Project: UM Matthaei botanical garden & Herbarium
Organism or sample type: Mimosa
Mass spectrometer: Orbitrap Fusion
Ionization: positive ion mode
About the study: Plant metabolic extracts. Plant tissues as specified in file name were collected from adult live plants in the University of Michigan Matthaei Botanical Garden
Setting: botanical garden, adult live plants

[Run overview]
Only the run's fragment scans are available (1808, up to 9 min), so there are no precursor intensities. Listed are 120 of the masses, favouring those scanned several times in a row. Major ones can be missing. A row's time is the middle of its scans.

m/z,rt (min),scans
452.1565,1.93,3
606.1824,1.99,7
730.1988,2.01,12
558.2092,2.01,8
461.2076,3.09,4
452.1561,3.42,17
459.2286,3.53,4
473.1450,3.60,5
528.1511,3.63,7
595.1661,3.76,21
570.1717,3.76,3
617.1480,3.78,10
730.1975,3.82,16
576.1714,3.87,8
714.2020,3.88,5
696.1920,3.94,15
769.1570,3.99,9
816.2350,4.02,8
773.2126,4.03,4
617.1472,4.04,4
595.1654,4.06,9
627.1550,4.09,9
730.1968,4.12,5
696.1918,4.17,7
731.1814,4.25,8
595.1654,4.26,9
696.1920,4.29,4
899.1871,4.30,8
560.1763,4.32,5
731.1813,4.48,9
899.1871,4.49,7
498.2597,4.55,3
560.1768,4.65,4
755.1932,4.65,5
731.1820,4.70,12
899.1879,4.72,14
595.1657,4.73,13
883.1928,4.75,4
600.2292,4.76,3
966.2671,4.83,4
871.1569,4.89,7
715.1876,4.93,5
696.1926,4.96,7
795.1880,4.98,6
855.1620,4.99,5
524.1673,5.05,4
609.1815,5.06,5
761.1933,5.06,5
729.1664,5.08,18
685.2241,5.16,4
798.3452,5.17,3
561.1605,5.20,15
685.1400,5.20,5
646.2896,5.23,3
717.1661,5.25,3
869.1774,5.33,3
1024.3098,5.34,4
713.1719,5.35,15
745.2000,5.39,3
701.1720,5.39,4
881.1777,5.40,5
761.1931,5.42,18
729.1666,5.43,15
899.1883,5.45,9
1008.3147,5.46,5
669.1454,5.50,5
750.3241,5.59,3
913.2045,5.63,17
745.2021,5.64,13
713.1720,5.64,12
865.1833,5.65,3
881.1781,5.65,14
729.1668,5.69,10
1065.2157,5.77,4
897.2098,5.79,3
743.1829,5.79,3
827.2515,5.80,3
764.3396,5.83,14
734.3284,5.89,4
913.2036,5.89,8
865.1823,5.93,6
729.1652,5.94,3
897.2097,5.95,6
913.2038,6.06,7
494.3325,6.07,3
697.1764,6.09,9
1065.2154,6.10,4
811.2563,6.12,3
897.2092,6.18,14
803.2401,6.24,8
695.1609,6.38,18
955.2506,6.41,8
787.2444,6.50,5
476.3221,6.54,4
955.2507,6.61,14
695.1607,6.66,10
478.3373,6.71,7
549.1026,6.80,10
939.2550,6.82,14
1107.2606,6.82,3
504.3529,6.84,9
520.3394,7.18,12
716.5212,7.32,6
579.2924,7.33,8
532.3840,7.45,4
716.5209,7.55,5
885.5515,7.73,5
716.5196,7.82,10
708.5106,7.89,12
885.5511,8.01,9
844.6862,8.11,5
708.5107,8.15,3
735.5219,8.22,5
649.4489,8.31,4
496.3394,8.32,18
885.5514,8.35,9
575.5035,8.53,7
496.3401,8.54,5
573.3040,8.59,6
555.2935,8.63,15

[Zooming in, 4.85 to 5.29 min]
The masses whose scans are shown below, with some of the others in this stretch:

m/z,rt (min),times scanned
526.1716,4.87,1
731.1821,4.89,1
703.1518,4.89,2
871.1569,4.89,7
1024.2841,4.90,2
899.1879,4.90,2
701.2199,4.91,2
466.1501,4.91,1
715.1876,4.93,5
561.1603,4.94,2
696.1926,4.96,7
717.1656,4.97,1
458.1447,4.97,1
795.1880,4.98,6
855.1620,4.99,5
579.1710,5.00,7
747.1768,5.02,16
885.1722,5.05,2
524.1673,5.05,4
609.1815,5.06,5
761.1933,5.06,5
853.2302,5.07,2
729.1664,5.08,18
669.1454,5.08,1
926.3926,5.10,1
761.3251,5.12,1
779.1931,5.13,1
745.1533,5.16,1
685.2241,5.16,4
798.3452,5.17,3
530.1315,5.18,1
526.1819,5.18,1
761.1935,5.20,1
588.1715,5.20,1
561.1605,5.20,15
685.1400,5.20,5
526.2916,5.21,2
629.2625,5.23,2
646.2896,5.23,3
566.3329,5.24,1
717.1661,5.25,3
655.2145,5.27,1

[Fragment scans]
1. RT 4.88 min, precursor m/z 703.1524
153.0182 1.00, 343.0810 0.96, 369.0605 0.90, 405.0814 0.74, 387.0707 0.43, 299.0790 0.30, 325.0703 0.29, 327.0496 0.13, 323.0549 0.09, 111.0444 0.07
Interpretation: Composition C32H31O18+; not identified further. Estimated probability 0.91.
Peaks:
405.0814 C19H17O10+
369.0605 C19H13O8+
343.0810 C18H15O7+
323.0549 C18H11O6+
111.0444 C6H7O2+

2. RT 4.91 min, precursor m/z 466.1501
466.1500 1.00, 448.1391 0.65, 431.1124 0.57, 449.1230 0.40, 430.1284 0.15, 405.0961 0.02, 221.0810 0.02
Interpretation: Ion formula probably C25H24NO8+. Estimated probability 0.74.
Peaks:
466.1500 C25H24NO8+ (precursor)
449.1230 C25H21O8+ (NH3 lost)
448.1391 C25H22NO7+ (H2O lost)
431.1124 C25H19O7+ (H2O + NH3 lost)
430.1284 C25H20NO6+ (2 H2O lost)

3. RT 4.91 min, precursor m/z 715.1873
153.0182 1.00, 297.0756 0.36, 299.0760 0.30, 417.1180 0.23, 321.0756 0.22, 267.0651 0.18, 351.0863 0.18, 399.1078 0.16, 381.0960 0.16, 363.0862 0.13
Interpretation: Formula: undetermined. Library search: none.

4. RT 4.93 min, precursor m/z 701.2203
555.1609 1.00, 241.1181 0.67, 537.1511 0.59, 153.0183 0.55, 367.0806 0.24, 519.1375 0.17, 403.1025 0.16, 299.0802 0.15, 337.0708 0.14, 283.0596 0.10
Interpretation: Composition C36H38NaO13+; not identified further. This ion alone may not settle the call.

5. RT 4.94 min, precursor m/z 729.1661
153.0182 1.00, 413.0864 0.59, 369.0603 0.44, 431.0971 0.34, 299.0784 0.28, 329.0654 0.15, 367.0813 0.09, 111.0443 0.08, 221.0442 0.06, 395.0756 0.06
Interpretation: Likely formula C34H32O18 ([M+H]+, ion C34H33O18+). Estimated probability 0.85. Class: Flavonoids.
Peaks:
431.0971 C21H19O10+
413.0864 C21H17O9+
369.0603 C19H13O8+
367.0813 C20H15O7+
329.0654 C17H13O7+
299.0784 C13H15O8+
111.0443 C6H7O2+

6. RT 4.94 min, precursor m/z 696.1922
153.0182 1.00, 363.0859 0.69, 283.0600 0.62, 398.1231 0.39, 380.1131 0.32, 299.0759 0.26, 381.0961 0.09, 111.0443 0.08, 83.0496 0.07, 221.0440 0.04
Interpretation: Ion formula probably C34H34NO15+. Estimated probability 0.66.
Peaks:
398.1231 C21H20NO7+
380.1131 C21H18NO6+
299.0759 C13H15O8+
283.0600 C16H11O5+
111.0443 C6H7O2+
83.0496 C5H7O+

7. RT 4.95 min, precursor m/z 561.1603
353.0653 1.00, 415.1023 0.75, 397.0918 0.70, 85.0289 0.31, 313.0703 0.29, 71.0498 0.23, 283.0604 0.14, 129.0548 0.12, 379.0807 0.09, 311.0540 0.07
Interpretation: Likely cassiaoccidentalin A, CC1OC(c2c(O)cc3oc(-c4ccc(O)cc4)cc(=O)c3c2O)C(OC2OC(C)C(O)C(O)C2O)C(=O)C1O or a close isomer (C27H28O13, [M+H]+). Estimated probability 0.84. Class: Flavonoids.
Candidates for C27H28O13 [M+H]+, with the chance of each:
15% cassiaoccidentalin A, CC1OC(c2c(O)cc3oc(-c4ccc(O)cc4)cc(=O)c3c2O)C(OC2OC(C)C(O)C(O)C2O)C(=O)C1O
4% CC1OC(c2c(O)cc(O)c3c(=O)cc(-c4ccc(O)cc4)oc23)C(OC2OC(C)C(O)C(O)C2O)C(=O)C1O
81% something else
Peaks:
415.1023 C21H19O9+
397.0918 C21H17O8+
353.0653 C19H13O7+
283.0604 C16H11O5+
129.0548 C6H9O3+
85.0289 C4H5O2+
71.0498 C4H7O+

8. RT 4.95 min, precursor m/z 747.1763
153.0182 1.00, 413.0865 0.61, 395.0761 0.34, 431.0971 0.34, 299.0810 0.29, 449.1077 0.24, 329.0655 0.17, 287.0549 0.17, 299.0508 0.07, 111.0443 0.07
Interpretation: Likely formula C34H34O19 ([M+H]+, ion C34H35O19+). Estimated probability 0.98. Class: Flavonoids.
Peaks:
449.1077 C21H21O11+
431.0971 C21H19O10+
413.0865 C21H17O9+
395.0761 C21H15O8+
329.0655 C17H13O7+
287.0549 C15H11O6+
111.0443 C6H7O2+

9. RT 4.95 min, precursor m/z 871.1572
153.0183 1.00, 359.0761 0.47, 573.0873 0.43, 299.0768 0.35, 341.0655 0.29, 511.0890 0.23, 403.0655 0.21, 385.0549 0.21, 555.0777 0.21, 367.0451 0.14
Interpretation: Formula: undetermined. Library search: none.

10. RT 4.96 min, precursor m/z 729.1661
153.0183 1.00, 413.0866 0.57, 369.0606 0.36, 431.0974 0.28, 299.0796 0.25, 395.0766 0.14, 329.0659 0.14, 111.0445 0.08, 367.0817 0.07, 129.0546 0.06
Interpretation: Likely formula C34H32O18 ([M+H]+, ion C34H33O18+). Estimated probability 0.86. Class: Flavonoids.
Peaks:
431.0974 C21H19O10+
413.0866 C21H17O9+
395.0766 C21H15O8+
369.0606 C19H13O8+
367.0817 C20H15O7+
329.0659 C17H13O7+
129.0546 C6H9O3+
111.0445 C6H7O2+

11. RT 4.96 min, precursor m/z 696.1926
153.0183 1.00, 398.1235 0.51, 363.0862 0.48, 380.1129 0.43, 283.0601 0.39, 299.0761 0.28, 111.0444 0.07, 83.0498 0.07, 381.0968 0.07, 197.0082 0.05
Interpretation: Ion formula probably C34H34NO15+. Estimated probability 0.66.
Peaks:
398.1235 C21H20NO7+
381.0968 C21H17O7+
380.1129 C21H18NO6+
363.0862 C21H15O6+
299.0761 C13H15O8+
283.0601 C16H11O5+
197.0082 C8H5O6+
111.0444 C6H7O2+
83.0498 C5H7O+

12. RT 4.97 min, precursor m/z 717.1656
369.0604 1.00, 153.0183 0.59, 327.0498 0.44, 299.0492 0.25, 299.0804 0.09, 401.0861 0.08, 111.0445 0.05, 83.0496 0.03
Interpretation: Ion formula probably C33H33O18+. Estimated probability 0.81.
Peaks:
369.0604 C19H13O8+
327.0498 C17H11O7+
111.0445 C6H7O2+

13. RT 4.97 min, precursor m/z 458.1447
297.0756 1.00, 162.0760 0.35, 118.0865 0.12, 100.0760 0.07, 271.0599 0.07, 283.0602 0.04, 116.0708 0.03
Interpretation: Ion formula probably C23H24NO9+. Estimated probability 0.71.
Peaks:
297.0756 C17H13O5+
283.0602 C16H11O5+
271.0599 C15H11O5+
162.0760 C6H12NO4+
118.0865 C5H12NO2+
100.0760 C5H10NO+

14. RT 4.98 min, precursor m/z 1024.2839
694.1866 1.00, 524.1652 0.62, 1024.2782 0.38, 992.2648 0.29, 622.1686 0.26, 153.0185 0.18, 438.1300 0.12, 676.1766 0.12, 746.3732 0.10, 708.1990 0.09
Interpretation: Neutral losses: CH4O to 992.2648. Formula: undetermined. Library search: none.

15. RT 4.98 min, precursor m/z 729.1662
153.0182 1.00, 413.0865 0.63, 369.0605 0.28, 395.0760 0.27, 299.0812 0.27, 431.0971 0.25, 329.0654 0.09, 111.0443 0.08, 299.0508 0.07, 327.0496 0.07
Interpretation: Likely formula C34H32O18 ([M+H]+, ion C34H33O18+). Estimated probability 0.86. Class: Flavonoids.
Peaks:
431.0971 C21H19O10+
413.0865 C21H17O9+
395.0760 C21H15O8+
369.0605 C19H13O8+
329.0654 C17H13O7+
111.0443 C6H7O2+

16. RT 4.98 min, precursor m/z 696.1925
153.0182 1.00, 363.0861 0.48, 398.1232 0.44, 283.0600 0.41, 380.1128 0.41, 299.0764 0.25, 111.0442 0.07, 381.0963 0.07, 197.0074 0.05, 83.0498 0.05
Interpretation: Ion formula probably C34H34NO15+. Estimated probability 0.66.
Peaks:
398.1232 C21H20NO7+
380.1128 C21H18NO6+
363.0861 C21H15O6+
299.0764 C13H15O8+
283.0600 C16H11O5+
111.0442 C6H7O2+
83.0498 C5H7O+

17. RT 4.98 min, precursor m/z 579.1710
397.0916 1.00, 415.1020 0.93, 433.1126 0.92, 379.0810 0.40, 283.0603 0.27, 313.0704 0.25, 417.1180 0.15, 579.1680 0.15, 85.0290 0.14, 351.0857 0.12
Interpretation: Tentatively isovitexin 2''-O-rhamnoside, CC1OC(OC2C(c3c(O)cc4oc(-c5ccc(O)cc5)cc(=O)c4c3O)OC(CO)C(O)C2O)C(O)C(O)C1O or a related isomer (C27H30O14, [M+H]+). Estimated probability 0.67.
Peaks:
579.1680 C27H31O14+ (precursor)
433.1126 C21H21O10+
417.1180 C21H21O9+
415.1020 C21H19O9+
397.0916 C21H17O8+
283.0603 C16H11O5+
85.0290 C4H5O2+

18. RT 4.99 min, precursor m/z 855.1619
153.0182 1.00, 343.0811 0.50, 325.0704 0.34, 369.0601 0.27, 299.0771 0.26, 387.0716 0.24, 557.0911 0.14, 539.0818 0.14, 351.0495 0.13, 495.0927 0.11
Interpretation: Formula: undetermined. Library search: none.

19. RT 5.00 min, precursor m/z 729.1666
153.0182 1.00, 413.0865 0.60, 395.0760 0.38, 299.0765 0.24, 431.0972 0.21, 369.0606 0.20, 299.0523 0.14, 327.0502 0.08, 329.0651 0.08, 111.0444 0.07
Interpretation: Likely formula C34H32O18 ([M+H]+, ion C34H33O18+). Estimated probability 0.86. Class: Flavonoids.
Peaks:
431.0972 C21H19O10+
413.0865 C21H17O9+
395.0760 C21H15O8+
369.0606 C19H13O8+
327.0502 C17H11O7+
299.0765 C13H15O8+
111.0444 C6H7O2+

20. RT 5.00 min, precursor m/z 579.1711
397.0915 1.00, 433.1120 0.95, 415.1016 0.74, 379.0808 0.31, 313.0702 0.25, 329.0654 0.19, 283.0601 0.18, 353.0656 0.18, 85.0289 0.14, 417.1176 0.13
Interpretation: Tentatively CC1OC(OC2C(c3c(O)cc4oc(-c5ccc(O)c(O)c5)cc(=O)c4c3O)OC(C)C(O)C2O)C(O)C(O)C1O or a related isomer (C27H30O14, [M+H]+).

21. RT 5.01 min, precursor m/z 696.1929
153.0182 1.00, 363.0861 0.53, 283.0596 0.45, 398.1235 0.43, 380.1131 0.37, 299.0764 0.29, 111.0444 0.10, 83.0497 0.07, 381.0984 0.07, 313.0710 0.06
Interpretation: Ion formula probably C34H34NO15+. Estimated probability 0.66.
Peaks:
398.1235 C21H20NO7+
381.0984 C21H17O7+
380.1131 C21H18NO6+
363.0861 C21H15O6+
313.0710 C17H13O6+
299.0764 C13H15O8+
111.0444 C6H7O2+
83.0497 C5H7O+

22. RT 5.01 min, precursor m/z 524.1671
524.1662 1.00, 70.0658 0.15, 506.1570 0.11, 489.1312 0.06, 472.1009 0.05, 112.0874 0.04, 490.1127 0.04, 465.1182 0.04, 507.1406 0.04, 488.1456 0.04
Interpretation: Neutral losses: H2O + NH3 to 489.1312. By mass alone: 112.0874 C5H10N3+, 70.0658 C4H8N+. Candidate ion formulas, none certain: C26H26N3O9+, score 0.36. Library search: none.

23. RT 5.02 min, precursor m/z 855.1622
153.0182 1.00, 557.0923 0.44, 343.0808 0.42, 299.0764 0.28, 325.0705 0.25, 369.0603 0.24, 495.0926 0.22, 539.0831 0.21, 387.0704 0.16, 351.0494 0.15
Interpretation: Formula: undetermined. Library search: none.

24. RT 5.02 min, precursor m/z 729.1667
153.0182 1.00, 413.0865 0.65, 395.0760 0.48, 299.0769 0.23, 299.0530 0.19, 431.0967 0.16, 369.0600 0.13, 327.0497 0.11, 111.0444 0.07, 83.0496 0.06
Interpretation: Likely formula C34H32O18 ([M+H]+, ion C34H33O18+). Estimated probability 0.86. Class: Flavonoids.
Peaks:
413.0865 C21H17O9+
395.0760 C21H15O8+
327.0497 C17H11O7+
299.0769 C13H15O8+
111.0444 C6H7O2+
83.0496 C5H7O+

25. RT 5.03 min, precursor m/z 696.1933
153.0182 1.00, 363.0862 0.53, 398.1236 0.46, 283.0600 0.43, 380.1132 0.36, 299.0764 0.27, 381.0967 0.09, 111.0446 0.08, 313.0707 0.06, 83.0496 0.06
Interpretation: Ion formula probably C34H34NO15+. Estimated probability 0.66.
Peaks:
398.1236 C21H20NO7+
381.0967 C21H17O7+
380.1132 C21H18NO6+
363.0862 C21H15O6+
313.0707 C17H13O6+
299.0764 C13H15O8+
283.0600 C16H11O5+
111.0446 C6H7O2+
83.0496 C5H7O+

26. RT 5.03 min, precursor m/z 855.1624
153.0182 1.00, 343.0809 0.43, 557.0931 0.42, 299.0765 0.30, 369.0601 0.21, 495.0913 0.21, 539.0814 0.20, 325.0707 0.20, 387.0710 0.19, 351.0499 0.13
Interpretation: Formula: undetermined. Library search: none.

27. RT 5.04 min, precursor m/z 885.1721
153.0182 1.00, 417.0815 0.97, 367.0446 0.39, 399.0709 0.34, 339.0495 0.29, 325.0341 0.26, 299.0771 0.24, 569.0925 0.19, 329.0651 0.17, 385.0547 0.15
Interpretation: Formula: undetermined. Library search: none.

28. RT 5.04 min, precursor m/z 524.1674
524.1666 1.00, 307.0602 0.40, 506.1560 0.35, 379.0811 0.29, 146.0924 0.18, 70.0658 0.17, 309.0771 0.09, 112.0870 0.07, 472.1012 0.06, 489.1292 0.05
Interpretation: By mass alone: 146.0924 C5H12N3O2+, 112.0870 C5H10N3+, 70.0658 C4H8N+. Candidate ion formulas, none certain: C26H26N3O9+, score 0.12. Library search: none.

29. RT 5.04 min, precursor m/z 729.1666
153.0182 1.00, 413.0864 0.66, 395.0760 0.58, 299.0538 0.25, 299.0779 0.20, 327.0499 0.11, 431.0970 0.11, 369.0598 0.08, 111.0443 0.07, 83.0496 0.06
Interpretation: Likely formula C34H32O18 ([M+H]+, ion C34H33O18+). Estimated probability 0.86. Class: Flavonoids.
Peaks:
431.0970 C21H19O10+
413.0864 C21H17O9+
395.0760 C21H15O8+
327.0499 C17H11O7+
299.0779 C13H15O8+
111.0443 C6H7O2+
83.0496 C5H7O+

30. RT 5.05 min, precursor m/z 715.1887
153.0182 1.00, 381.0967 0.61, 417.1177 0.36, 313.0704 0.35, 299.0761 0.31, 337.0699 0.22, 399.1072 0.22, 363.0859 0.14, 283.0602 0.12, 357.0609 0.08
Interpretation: Formula: undetermined. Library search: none.

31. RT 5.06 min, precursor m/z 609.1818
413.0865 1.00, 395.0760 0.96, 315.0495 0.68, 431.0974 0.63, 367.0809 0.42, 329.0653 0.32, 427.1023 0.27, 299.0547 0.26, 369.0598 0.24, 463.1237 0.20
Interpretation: Likely formula C28H32O15 ([M+H]+, ion C28H33O15+). Estimated probability 0.99. Class: Flavonoids.
Peaks:
463.1237 C22H23O11+
431.0974 C21H19O10+
427.1023 C22H19O9+
413.0865 C21H17O9+
329.0653 C17H13O7+

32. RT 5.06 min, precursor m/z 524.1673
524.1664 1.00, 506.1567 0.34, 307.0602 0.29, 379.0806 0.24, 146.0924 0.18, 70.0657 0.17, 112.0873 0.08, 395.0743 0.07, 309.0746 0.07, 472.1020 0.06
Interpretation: Candidate ion formulas, none certain: C24H26ClF3N5O3+, score 0.86; C26H26N3O9+, score 0.14. Top candidate: [M+H]+ of C24H25ClF3N5O3. Assuming C24H26ClF3N5O3+: assigned product ions: 506.1567 C24H24ClF3N5O2+, 395.0743 C17H14ClF2N4O3+, 307.0602 C13H12ClN4O3+, 146.0924 C5H12N3O2+, 112.0873 C5H10N3+, 70.0657 C4H8N+. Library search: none.

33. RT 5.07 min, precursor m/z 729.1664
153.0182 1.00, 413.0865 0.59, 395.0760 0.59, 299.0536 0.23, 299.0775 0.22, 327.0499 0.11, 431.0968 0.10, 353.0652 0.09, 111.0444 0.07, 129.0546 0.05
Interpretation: Likely formula C34H32O18 ([M+H]+, ion C34H33O18+). Estimated probability 0.86. Class: Flavonoids.
Peaks:
413.0865 C21H17O9+
395.0760 C21H15O8+
327.0499 C17H11O7+
299.0775 C13H15O8+
129.0546 C6H9O3+
111.0444 C6H7O2+

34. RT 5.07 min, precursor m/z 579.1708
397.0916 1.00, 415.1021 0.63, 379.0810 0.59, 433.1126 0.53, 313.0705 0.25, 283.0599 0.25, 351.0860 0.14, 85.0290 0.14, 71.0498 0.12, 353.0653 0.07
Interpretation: Tentatively isovitexin 2''-O-rhamnoside, CC1OC(OC2C(c3c(O)cc4oc(-c5ccc(O)cc5)cc(=O)c4c3O)OC(CO)C(O)C2O)C(O)C(O)C1O or a related isomer (C27H30O14, [M+H]+). Estimated probability 0.68.
Peaks:
433.1126 C21H21O10+
415.1021 C21H19O9+
397.0916 C21H17O8+
353.0653 C19H13O7+
313.0705 C17H13O6+
283.0599 C16H11O5+
85.0290 C4H5O2+
71.0498 C4H7O+

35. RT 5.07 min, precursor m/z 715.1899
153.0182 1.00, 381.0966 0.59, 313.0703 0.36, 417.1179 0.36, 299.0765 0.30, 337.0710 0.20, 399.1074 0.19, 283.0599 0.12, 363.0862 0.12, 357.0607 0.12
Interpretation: Formula: undetermined. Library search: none.

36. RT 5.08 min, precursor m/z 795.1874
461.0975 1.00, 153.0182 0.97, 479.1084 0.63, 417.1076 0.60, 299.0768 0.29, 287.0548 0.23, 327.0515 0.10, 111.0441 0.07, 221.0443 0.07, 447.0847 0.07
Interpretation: Formula: undetermined. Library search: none.

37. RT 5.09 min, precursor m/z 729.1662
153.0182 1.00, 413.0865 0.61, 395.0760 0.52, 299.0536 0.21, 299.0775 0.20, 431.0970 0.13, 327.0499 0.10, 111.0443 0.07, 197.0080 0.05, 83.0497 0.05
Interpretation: Likely formula C34H32O18 ([M+H]+, ion C34H33O18+). Estimated probability 0.86. Class: Flavonoids.
Peaks:
431.0970 C21H19O10+
413.0865 C21H17O9+
395.0760 C21H15O8+
327.0499 C17H11O7+
299.0775 C13H15O8+
197.0080 C8H5O6+
111.0443 C6H7O2+
83.0497 C5H7O+

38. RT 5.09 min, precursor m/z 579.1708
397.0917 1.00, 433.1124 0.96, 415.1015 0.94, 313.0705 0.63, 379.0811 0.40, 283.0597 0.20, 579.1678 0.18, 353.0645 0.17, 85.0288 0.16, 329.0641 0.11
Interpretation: Tentatively CC1OC(OC2C(c3c(O)cc4oc(-c5ccc(O)c(O)c5)cc(=O)c4c3O)OC(C)C(O)C2O)C(O)C(O)C1O or a related isomer (C27H30O14, [M+H]+).

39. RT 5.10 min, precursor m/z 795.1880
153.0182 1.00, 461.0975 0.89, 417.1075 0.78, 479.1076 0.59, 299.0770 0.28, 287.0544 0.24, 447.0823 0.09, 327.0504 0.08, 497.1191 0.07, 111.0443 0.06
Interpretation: By mass alone: 111.0443 C6H7O2+. Formula: undetermined. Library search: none.

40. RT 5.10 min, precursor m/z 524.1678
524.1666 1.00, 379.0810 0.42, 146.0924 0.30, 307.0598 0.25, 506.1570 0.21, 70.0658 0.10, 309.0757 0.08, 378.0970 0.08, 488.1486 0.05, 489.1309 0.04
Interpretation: Neutral losses: 2 H2O to 488.1486. By mass alone: 146.0924 C5H12N3O2+, 70.0658 C4H8N+. Candidate ion formulas, none certain: C26H26N3O9+, score 0.09. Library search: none.

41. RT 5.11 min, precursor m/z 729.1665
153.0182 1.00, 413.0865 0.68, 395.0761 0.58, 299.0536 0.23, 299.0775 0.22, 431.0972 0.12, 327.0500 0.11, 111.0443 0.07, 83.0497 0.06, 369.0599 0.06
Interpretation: Likely formula C34H32O18 ([M+H]+, ion C34H33O18+). Estimated probability 0.86. Class: Flavonoids.
Peaks:
431.0972 C21H19O10+
413.0865 C21H17O9+
395.0761 C21H15O8+
327.0500 C17H11O7+
299.0775 C13H15O8+
111.0443 C6H7O2+
83.0497 C5H7O+

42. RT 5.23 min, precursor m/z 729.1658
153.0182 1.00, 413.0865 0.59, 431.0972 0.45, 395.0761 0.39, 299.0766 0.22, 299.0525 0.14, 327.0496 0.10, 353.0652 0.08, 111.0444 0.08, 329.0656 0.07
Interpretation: Likely formula C34H32O18 ([M+H]+, ion C34H33O18+). Estimated probability 0.86. Class: Flavonoids.
Peaks:
431.0972 C21H19O10+
413.0865 C21H17O9+
395.0761 C21H15O8+
329.0656 C17H13O7+
299.0766 C13H15O8+
111.0444 C6H7O2+

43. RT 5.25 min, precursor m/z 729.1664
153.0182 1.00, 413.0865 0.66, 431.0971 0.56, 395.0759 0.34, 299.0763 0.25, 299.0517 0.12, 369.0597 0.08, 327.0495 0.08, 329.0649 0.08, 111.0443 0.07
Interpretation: Likely formula C34H32O18 ([M+H]+, ion C34H33O18+). Estimated probability 0.86. Class: Flavonoids.
Peaks:
431.0971 C21H19O10+
413.0865 C21H17O9+
395.0759 C21H15O8+
299.0763 C13H15O8+
111.0443 C6H7O2+

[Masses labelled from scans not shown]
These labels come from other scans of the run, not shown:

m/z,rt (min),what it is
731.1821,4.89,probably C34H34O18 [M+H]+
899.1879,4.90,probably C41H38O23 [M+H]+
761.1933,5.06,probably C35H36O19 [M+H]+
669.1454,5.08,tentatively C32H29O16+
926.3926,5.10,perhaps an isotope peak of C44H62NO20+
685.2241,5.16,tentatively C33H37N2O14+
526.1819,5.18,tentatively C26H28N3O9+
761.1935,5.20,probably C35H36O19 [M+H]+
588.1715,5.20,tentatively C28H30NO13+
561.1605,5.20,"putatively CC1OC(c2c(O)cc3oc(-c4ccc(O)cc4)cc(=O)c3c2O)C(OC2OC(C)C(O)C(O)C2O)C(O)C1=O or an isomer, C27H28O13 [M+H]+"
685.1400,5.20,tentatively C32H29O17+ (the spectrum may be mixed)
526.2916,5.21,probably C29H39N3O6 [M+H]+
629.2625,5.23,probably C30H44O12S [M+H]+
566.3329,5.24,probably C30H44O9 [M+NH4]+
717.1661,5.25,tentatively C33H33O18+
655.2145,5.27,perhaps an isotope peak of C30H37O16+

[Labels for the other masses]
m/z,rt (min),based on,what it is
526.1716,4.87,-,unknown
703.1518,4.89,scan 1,C32H31O18+
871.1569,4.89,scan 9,unknown
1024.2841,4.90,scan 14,unknown
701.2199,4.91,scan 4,probably C36H38NaO13+
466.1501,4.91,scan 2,tentatively C25H24NO8+
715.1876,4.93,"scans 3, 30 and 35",unknown
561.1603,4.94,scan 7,"likely cassiaoccidentalin A or an isomer, C27H28O13 [M+H]+"
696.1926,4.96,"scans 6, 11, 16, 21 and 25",tentatively C34H34NO15+
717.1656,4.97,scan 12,tentatively C33H33O18+
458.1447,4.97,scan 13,tentatively C23H24NO9+
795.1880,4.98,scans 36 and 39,unknown
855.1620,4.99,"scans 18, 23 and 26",unknown
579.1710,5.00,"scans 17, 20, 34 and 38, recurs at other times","tentatively isovitexin 2''-O-rhamnoside or an isomer, C27H30O14 [M+H]+ (perhaps background, or a peak's tail)"
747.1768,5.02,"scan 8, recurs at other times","probably C34H34O19 [M+H]+ (perhaps background, or a peak's tail)"
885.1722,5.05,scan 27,unknown
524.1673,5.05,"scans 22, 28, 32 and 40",unknown
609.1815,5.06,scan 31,probably C28H32O15 [M+H]+
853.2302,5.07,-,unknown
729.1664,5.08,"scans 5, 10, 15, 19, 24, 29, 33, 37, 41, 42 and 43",probably C34H32O18 [M+H]+
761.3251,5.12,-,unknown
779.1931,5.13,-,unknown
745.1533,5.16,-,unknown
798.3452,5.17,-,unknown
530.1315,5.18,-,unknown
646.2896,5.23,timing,probably [M+NH4]+ of the molecule that gives 629.2625 (C30H44O12S)

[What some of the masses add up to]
- At 5.23 min, 2 masses probably come from one molecule, C30H44O12S: 629.2625 [M+H]+ and 646.2896 [M+NH4]+.